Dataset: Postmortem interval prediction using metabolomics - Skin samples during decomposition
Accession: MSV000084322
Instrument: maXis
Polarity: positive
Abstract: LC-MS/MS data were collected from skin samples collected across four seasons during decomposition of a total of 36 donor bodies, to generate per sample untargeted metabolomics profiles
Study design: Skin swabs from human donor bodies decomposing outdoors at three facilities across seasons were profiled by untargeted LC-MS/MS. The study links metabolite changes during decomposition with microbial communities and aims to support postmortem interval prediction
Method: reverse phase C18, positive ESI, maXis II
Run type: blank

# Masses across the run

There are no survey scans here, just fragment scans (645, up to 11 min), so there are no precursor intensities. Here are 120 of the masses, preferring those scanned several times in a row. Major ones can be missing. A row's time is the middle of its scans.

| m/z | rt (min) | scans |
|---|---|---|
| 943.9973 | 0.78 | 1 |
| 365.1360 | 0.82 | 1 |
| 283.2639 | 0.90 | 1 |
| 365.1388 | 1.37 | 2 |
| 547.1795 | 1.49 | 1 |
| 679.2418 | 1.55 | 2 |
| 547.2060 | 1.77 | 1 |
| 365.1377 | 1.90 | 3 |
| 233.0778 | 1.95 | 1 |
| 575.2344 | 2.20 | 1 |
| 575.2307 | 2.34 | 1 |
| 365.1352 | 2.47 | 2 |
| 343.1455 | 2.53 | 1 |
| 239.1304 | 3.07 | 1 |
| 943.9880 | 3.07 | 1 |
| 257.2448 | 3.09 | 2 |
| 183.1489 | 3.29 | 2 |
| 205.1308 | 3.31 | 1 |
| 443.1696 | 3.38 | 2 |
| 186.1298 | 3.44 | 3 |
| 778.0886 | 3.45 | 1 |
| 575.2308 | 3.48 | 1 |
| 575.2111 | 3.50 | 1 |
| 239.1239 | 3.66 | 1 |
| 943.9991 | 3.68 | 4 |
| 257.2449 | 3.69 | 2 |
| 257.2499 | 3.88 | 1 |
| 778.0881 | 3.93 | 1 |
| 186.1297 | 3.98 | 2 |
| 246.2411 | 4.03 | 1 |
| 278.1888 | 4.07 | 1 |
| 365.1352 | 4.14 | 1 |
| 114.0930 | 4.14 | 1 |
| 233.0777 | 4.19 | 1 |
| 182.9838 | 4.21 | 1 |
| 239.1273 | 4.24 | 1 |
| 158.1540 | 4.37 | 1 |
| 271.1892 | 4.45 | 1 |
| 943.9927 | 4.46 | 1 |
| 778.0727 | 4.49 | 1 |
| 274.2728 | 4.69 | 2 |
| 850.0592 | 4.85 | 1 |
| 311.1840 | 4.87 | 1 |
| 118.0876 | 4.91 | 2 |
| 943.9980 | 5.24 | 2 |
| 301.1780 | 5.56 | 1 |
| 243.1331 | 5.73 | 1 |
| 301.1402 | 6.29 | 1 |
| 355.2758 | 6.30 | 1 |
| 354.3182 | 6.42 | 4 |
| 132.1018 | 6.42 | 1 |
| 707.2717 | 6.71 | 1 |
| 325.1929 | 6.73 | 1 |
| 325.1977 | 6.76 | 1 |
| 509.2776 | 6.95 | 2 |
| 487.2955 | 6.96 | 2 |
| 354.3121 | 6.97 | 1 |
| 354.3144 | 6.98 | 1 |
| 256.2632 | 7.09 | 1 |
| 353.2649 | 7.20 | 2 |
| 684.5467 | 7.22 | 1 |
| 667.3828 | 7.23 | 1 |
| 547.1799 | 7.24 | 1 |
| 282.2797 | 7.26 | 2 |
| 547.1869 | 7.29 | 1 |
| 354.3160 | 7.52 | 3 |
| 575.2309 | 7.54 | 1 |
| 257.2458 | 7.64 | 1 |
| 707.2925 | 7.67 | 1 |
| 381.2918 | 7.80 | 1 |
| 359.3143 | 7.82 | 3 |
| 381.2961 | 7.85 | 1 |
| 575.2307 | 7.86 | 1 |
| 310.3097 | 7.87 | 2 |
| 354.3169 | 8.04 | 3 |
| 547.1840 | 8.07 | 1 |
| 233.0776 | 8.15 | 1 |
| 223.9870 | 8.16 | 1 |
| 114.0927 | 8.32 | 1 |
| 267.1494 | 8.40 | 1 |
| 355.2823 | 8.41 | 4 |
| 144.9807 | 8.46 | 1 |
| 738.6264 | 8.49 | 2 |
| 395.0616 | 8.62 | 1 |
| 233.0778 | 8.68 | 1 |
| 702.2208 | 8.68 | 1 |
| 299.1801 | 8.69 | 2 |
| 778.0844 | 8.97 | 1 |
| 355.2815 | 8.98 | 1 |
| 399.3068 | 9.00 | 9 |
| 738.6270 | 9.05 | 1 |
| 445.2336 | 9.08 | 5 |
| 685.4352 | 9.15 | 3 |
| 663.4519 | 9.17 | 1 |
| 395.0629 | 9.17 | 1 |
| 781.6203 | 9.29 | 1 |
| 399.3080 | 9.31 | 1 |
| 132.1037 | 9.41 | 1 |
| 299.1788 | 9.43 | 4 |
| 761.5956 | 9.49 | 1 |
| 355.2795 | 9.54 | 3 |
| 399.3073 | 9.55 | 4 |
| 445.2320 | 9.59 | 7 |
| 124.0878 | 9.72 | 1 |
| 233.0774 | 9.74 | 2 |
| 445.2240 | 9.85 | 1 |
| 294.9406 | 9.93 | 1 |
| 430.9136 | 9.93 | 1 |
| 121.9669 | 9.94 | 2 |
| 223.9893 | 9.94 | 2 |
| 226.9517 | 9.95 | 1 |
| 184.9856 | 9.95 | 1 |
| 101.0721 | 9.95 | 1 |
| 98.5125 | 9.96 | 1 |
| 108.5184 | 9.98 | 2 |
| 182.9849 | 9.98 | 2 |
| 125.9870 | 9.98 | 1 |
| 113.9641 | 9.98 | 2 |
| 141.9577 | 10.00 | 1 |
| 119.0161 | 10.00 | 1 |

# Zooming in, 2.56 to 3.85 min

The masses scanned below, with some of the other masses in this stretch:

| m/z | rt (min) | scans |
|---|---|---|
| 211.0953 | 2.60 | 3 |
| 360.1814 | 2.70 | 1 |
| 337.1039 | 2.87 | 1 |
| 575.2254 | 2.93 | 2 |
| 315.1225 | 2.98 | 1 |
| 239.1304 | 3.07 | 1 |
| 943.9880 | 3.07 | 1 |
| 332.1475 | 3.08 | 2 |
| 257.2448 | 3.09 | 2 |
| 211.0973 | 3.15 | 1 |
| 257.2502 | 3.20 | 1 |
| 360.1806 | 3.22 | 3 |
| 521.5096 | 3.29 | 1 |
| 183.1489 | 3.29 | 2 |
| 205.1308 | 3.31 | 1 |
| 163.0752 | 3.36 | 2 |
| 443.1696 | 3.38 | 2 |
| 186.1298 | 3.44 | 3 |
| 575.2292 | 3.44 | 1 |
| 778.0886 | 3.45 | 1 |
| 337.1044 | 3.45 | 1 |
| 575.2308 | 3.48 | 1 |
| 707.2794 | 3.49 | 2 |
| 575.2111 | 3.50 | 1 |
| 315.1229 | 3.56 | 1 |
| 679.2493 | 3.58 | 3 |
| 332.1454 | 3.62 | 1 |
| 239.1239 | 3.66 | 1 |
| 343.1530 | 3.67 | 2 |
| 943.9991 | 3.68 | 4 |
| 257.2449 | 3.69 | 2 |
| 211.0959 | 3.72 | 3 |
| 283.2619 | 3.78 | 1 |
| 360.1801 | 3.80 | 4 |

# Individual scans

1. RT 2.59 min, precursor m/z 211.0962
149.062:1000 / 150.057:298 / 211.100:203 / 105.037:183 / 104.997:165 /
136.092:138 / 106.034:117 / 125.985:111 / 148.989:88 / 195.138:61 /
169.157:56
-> Tentatively 2-(2-Hydroxyethoxy)ethyl benzoate, O=C(OCCOCCO)c1ccccc1 (C11H14O4, [M+H]+). This scan alone may not settle the call. Estimated probability 0.52.
Candidates for C11H14O4 [M+H]+, with the chance of each: 2-(2-Hydroxyethoxy)ethyl benzoate, O=C(OCCOCCO)c1ccccc1 (0.52) | 2-(1-hydroxyethoxy)ethyl benzoate, CC(O)OCCOC(=O)c1ccccc1 (0.03) | not listed (0.45)

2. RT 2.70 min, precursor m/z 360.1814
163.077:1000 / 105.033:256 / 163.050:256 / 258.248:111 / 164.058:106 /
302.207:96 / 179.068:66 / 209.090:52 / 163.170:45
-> Tentatively Di(propylene glycol) dibenzoate, CC(COCC(C)OC(=O)c1ccccc1)OC(=O)c1ccccc1 or a related isomer (C20H22O5, [M+NH4]+). This scan alone may not settle the call. Estimated probability 0.60.
Candidates for C20H22O5 [M+NH4]+, with the chance of each: Di(propylene glycol) dibenzoate, CC(COCC(C)OC(=O)c1ccccc1)OC(=O)c1ccccc1 (0.26) | 2-(2-benzoyloxypropoxy)propyl benzoate, CC(COC(=O)c1ccccc1)OCC(C)OC(=O)c1ccccc1 (0.09) | 2-(1-benzoyloxypropan-2-yloxy)propyl benzoate, CC(COC(=O)c1ccccc1)OC(C)COC(=O)c1ccccc1 (0.08) | 3-(3-benzoyloxypropoxy)propyl benzoate, O=C(OCCCOCCCOC(=O)c1ccccc1)c1ccccc1 (0.06) | not listed (0.51)

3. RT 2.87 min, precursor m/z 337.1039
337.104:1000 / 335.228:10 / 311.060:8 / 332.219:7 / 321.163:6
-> Tentative composition C18H18NaO5+. Another ion of the same compound would help confirm this.

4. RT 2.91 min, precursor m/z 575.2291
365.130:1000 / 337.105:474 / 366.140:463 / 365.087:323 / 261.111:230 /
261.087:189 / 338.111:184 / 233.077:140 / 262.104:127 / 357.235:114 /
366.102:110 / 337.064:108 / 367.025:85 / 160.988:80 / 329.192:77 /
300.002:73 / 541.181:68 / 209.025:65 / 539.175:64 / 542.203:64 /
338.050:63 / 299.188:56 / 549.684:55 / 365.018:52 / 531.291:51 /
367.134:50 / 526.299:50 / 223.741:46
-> Tentative composition C31H36NaO9+. This scan alone may not settle the call. Much of the strong signal is not assigned to this ion.

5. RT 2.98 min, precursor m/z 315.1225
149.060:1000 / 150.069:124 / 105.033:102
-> [M+H]+ of C18H18O5, probably Diethylene glycol dibenzoate, O=C(OCCOCCOC(=O)c1ccccc1)c1ccccc1. This scan alone may not settle the call. Estimated probability 0.85.
Candidates for C18H18O5 [M+H]+, with the chance of each: Diethylene glycol dibenzoate, O=C(OCCOCCOC(=O)c1ccccc1)c1ccccc1 (0.85) | not listed (0.15)

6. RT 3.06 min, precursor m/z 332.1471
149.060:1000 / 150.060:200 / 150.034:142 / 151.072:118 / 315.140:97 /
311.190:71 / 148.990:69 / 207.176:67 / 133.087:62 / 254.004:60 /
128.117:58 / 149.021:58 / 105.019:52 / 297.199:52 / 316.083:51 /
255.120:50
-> Tentative composition C18H22NO5+. Estimated probability 0.75.

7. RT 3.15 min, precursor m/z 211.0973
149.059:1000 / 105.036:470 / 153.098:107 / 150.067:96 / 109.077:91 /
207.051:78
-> [M+H]+ of C11H14O4, probably 2-(2-Hydroxyethoxy)ethyl benzoate, O=C(OCCOCCO)c1ccccc1. Estimated probability 0.75. Likely class: Benzene and substituted derivatives. This scan alone may not settle the call.
Candidates for C11H14O4 [M+H]+, with the chance of each: 2-(2-Hydroxyethoxy)ethyl benzoate, O=C(OCCOCCO)c1ccccc1 (0.75) | not listed (0.25)

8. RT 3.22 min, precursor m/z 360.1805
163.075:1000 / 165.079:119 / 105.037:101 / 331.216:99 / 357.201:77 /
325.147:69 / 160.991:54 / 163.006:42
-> Tentative composition C20H26NO5+. This scan alone may not settle the call. Estimated probability 0.83.

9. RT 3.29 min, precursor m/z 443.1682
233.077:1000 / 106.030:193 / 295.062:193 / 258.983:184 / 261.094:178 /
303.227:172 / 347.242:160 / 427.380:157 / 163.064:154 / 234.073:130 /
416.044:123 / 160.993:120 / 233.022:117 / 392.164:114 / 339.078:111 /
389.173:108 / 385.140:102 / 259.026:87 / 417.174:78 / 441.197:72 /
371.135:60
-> Composition C22H28NaO8+; not identified further. This scan alone may not settle the call. Much of the strong signal is not assigned to this ion.

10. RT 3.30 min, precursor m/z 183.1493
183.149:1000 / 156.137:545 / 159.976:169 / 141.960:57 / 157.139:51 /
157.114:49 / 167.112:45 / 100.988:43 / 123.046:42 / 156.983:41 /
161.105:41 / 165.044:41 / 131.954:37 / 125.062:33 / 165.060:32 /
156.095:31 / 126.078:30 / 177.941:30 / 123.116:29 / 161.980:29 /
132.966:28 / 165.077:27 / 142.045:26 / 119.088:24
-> C10H19N2O+; most likely C10H18N2O as [M+H]+. No structure assigned. This scan alone may not settle the call. Estimated probability 0.92.

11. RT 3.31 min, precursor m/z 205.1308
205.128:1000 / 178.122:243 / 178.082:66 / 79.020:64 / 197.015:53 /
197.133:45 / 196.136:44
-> Appears at about the same time as scan 10, and together they fit one molecule, C10H18N2O, as [M+H]+ there and [M+Na]+ here. Without that clue: Mass differences fit HCN to 178.122. Formula candidates: C12H17N2O+, score 0.09. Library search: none.

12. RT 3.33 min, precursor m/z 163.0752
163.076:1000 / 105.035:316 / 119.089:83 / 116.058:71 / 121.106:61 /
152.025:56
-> C10H11O2+; most likely C10H10O2 as [M+H]+. No structure assigned. Estimated probability 0.77.

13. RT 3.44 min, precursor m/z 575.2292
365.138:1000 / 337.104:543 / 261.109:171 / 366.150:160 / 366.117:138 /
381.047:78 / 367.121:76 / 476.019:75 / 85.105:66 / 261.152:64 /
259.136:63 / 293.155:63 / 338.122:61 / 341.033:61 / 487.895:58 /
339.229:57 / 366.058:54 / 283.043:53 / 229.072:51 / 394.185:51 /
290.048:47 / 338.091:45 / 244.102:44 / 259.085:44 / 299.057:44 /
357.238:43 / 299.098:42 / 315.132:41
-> Tentative composition C31H36NaO9+. This scan alone may not settle the call. Estimated probability 0.67.

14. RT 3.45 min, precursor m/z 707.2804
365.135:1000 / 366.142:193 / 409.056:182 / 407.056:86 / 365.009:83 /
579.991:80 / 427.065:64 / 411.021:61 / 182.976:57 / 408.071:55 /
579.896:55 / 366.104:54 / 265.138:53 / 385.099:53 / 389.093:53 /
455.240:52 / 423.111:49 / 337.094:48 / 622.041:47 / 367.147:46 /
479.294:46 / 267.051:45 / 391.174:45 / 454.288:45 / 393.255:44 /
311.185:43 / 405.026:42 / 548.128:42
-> Tentative composition C40H44NaO10+. Another ion of the same compound would help confirm this. Estimated probability 0.58.

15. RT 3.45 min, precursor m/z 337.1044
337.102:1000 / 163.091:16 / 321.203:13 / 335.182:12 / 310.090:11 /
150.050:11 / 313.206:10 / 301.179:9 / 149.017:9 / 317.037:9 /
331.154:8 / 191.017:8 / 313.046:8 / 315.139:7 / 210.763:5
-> Tentative composition C18H18NaO5+. Another ion of the same compound would help confirm this.

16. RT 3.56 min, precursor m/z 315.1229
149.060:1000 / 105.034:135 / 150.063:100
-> [M+H]+ of C18H18O5, probably Diethylene glycol dibenzoate, O=C(OCCOCCOC(=O)c1ccccc1)c1ccccc1. Estimated probability 0.84.
Candidates for C18H18O5 [M+H]+, with the chance of each: Diethylene glycol dibenzoate, O=C(OCCOCCOC(=O)c1ccccc1)c1ccccc1 (0.84) | not listed (0.16)

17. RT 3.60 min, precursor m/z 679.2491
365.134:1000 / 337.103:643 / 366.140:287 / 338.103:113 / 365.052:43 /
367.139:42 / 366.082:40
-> Tentative composition C35H35N8O5S+. This scan alone may not settle the call. Estimated probability 0.68.
Candidates for C35H34N8O5S [M+H]+, with the chance of each: [C-]#[N+]C(=Cc1cc2c(s1)-c1ccc(N(C)CCOC(=O)NCc3ccc(COc4nc(N)nc5nc[nH]c45)cc3)cc1C2(C)C)C(=O)OC (0.18) | COC(=O)C(C#N)=Cc1cc2c(s1)-c1ccc(N(C)CCOC(=O)NCc3ccc(COc4nc(N)nc5nc[nH]c45)cc3)cc1C2(C)C (0.10) | not listed (0.72)

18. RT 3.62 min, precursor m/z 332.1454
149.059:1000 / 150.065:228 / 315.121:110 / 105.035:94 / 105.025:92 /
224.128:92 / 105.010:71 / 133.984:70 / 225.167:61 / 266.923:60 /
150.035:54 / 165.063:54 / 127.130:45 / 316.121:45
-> Mass differences fit NH3 to 315.121. [M+NH4]+ of C18H18O5, probably Diethylene glycol dibenzoate, O=C(OCCOCCOC(=O)c1ccccc1)c1ccccc1. Estimated probability 0.75.
Candidates for C18H18O5 [M+NH4]+, with the chance of each: Diethylene glycol dibenzoate, O=C(OCCOCCOC(=O)c1ccccc1)c1ccccc1 (0.75) | not listed (0.25)

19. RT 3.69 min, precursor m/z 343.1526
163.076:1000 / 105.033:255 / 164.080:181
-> Tentatively Di(propylene glycol) dibenzoate, CC(COCC(C)OC(=O)c1ccccc1)OC(=O)c1ccccc1 (C20H22O5, [M+H]+). This scan alone may not settle the call. Estimated probability 0.50.
Candidates for C20H22O5 [M+H]+, with the chance of each: Di(propylene glycol) dibenzoate, CC(COCC(C)OC(=O)c1ccccc1)OC(=O)c1ccccc1 (0.50) | 2-(2-benzoyloxypropoxy)propyl benzoate, CC(COC(=O)c1ccccc1)OCC(C)OC(=O)c1ccccc1 (0.07) | 3-(3-benzoyloxypropoxy)propyl benzoate, O=C(OCCCOCCCOC(=O)c1ccccc1)c1ccccc1 (0.05) | not listed (0.38)

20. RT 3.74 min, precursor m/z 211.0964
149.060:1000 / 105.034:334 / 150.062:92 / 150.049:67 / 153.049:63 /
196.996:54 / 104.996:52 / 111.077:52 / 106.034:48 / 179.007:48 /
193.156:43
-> [M+H]+ of C11H14O4, probably 2-(2-Hydroxyethoxy)ethyl benzoate, O=C(OCCOCCO)c1ccccc1. Estimated probability 0.76. Likely class: Benzene and substituted derivatives. This scan alone may not settle the call.
Candidates for C11H14O4 [M+H]+, with the chance of each: 2-(2-Hydroxyethoxy)ethyl benzoate, O=C(OCCOCCO)c1ccccc1 (0.76) | not listed (0.24)

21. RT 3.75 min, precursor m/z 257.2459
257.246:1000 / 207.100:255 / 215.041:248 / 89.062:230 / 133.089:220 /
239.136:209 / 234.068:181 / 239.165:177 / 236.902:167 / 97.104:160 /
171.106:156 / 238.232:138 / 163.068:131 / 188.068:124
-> Tentative composition C16H33O2+. This scan alone may not settle the call. Much of the strong signal is not assigned to this ion.

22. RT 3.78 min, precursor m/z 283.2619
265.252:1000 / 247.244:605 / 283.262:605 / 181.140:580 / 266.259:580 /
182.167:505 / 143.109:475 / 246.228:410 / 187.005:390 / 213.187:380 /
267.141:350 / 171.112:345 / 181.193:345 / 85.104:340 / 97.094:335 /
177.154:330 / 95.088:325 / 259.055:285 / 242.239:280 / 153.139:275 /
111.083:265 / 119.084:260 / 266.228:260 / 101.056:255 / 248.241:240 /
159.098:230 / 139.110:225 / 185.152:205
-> Mass differences fit H2O to 265.252, 2 H2O to 247.244. Composition C18H35O2+; not identified further. Much of the strong signal is not assigned to this ion.

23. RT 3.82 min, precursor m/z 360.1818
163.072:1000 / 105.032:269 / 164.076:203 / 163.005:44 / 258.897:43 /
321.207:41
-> Composition C20H26NO5+; not identified further. This scan alone may not settle the call. Much of the strong signal is not assigned to this ion.

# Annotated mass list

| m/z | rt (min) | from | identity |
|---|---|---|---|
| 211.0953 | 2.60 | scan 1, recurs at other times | tentatively 2-(2-Hydroxyethoxy)ethyl benzoate, C11H14O4 [M+H]+, usually a lab contaminant (perhaps background, or a peak's tail) |
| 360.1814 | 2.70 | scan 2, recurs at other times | tentatively Di(propylene glycol) dibenzoate or an isomer, C20H22O5 [M+NH4]+, usually a lab contaminant (perhaps background, or a peak's tail) |
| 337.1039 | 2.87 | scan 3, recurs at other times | tentatively C18H18NaO5+ (perhaps background, or a peak's tail) |
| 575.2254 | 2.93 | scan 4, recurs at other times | tentatively C31H36NaO9+ (the spectrum may be mixed) (perhaps background, or a peak's tail) |
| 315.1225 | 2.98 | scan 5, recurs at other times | likely Diethylene glycol dibenzoate, C18H18O5 [M+H]+, usually a lab contaminant (perhaps background, or a peak's tail) |
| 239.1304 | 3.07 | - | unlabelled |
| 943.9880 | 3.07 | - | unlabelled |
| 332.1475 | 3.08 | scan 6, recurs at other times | tentatively C18H22NO5+ (perhaps background, or a peak's tail) |
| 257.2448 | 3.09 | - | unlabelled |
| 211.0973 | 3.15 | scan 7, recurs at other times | likely 2-(2-Hydroxyethoxy)ethyl benzoate, C11H14O4 [M+H]+, usually a lab contaminant (perhaps background, or a peak's tail) |
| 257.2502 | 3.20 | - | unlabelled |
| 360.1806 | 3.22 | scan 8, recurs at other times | tentatively C20H26NO5+ (perhaps background, or a peak's tail) |
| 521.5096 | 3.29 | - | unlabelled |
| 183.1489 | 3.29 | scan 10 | probably C10H18N2O [M+H]+ |
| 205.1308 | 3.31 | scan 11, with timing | probably [M+Na]+ of the molecule that gives 183.1489 (C10H18N2O) |
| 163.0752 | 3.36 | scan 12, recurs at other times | probably C10H10O2 [M+H]+ (perhaps background, or a peak's tail) |
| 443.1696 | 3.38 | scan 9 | probably C22H28NaO8+ (the spectrum may be mixed) |
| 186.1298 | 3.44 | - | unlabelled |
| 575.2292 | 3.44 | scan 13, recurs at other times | tentatively C31H36NaO9+ (perhaps background, or a peak's tail) |
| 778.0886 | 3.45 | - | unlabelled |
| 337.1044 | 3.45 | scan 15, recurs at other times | tentatively C18H18NaO5+ (perhaps background, or a peak's tail) |
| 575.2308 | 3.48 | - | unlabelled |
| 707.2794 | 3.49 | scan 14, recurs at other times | tentatively C40H44NaO10+ (perhaps background, or a peak's tail) |
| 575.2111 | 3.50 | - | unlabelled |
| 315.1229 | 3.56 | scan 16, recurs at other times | likely Diethylene glycol dibenzoate, C18H18O5 [M+H]+, usually a lab contaminant (perhaps background, or a peak's tail) |
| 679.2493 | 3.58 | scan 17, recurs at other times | tentatively C35H35N8O5S+ (perhaps background, or a peak's tail) |
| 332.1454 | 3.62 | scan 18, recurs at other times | likely Diethylene glycol dibenzoate, C18H18O5 [M+NH4]+, usually a lab contaminant (perhaps background, or a peak's tail) |
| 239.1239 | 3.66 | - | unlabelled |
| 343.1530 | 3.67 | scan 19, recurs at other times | tentatively Di(propylene glycol) dibenzoate, C20H22O5 [M+H]+, usually a lab contaminant (perhaps background, or a peak's tail) |
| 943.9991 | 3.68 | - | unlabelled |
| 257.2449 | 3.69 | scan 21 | tentatively C16H33O2+ (the spectrum may be mixed) |
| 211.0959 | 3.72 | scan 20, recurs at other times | likely 2-(2-Hydroxyethoxy)ethyl benzoate, C11H14O4 [M+H]+, usually a lab contaminant (perhaps background, or a peak's tail) |
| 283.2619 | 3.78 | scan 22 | probably C18H35O2+ (the spectrum may be mixed) |
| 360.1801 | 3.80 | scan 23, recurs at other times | probably C20H26NO5+ (the spectrum may be mixed) (perhaps background, or a peak's tail) |

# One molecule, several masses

- At 3.29 min, 2 masses probably come from one molecule, C10H18N2O: 183.1489 [M+H]+ and 205.1308 [M+Na]+.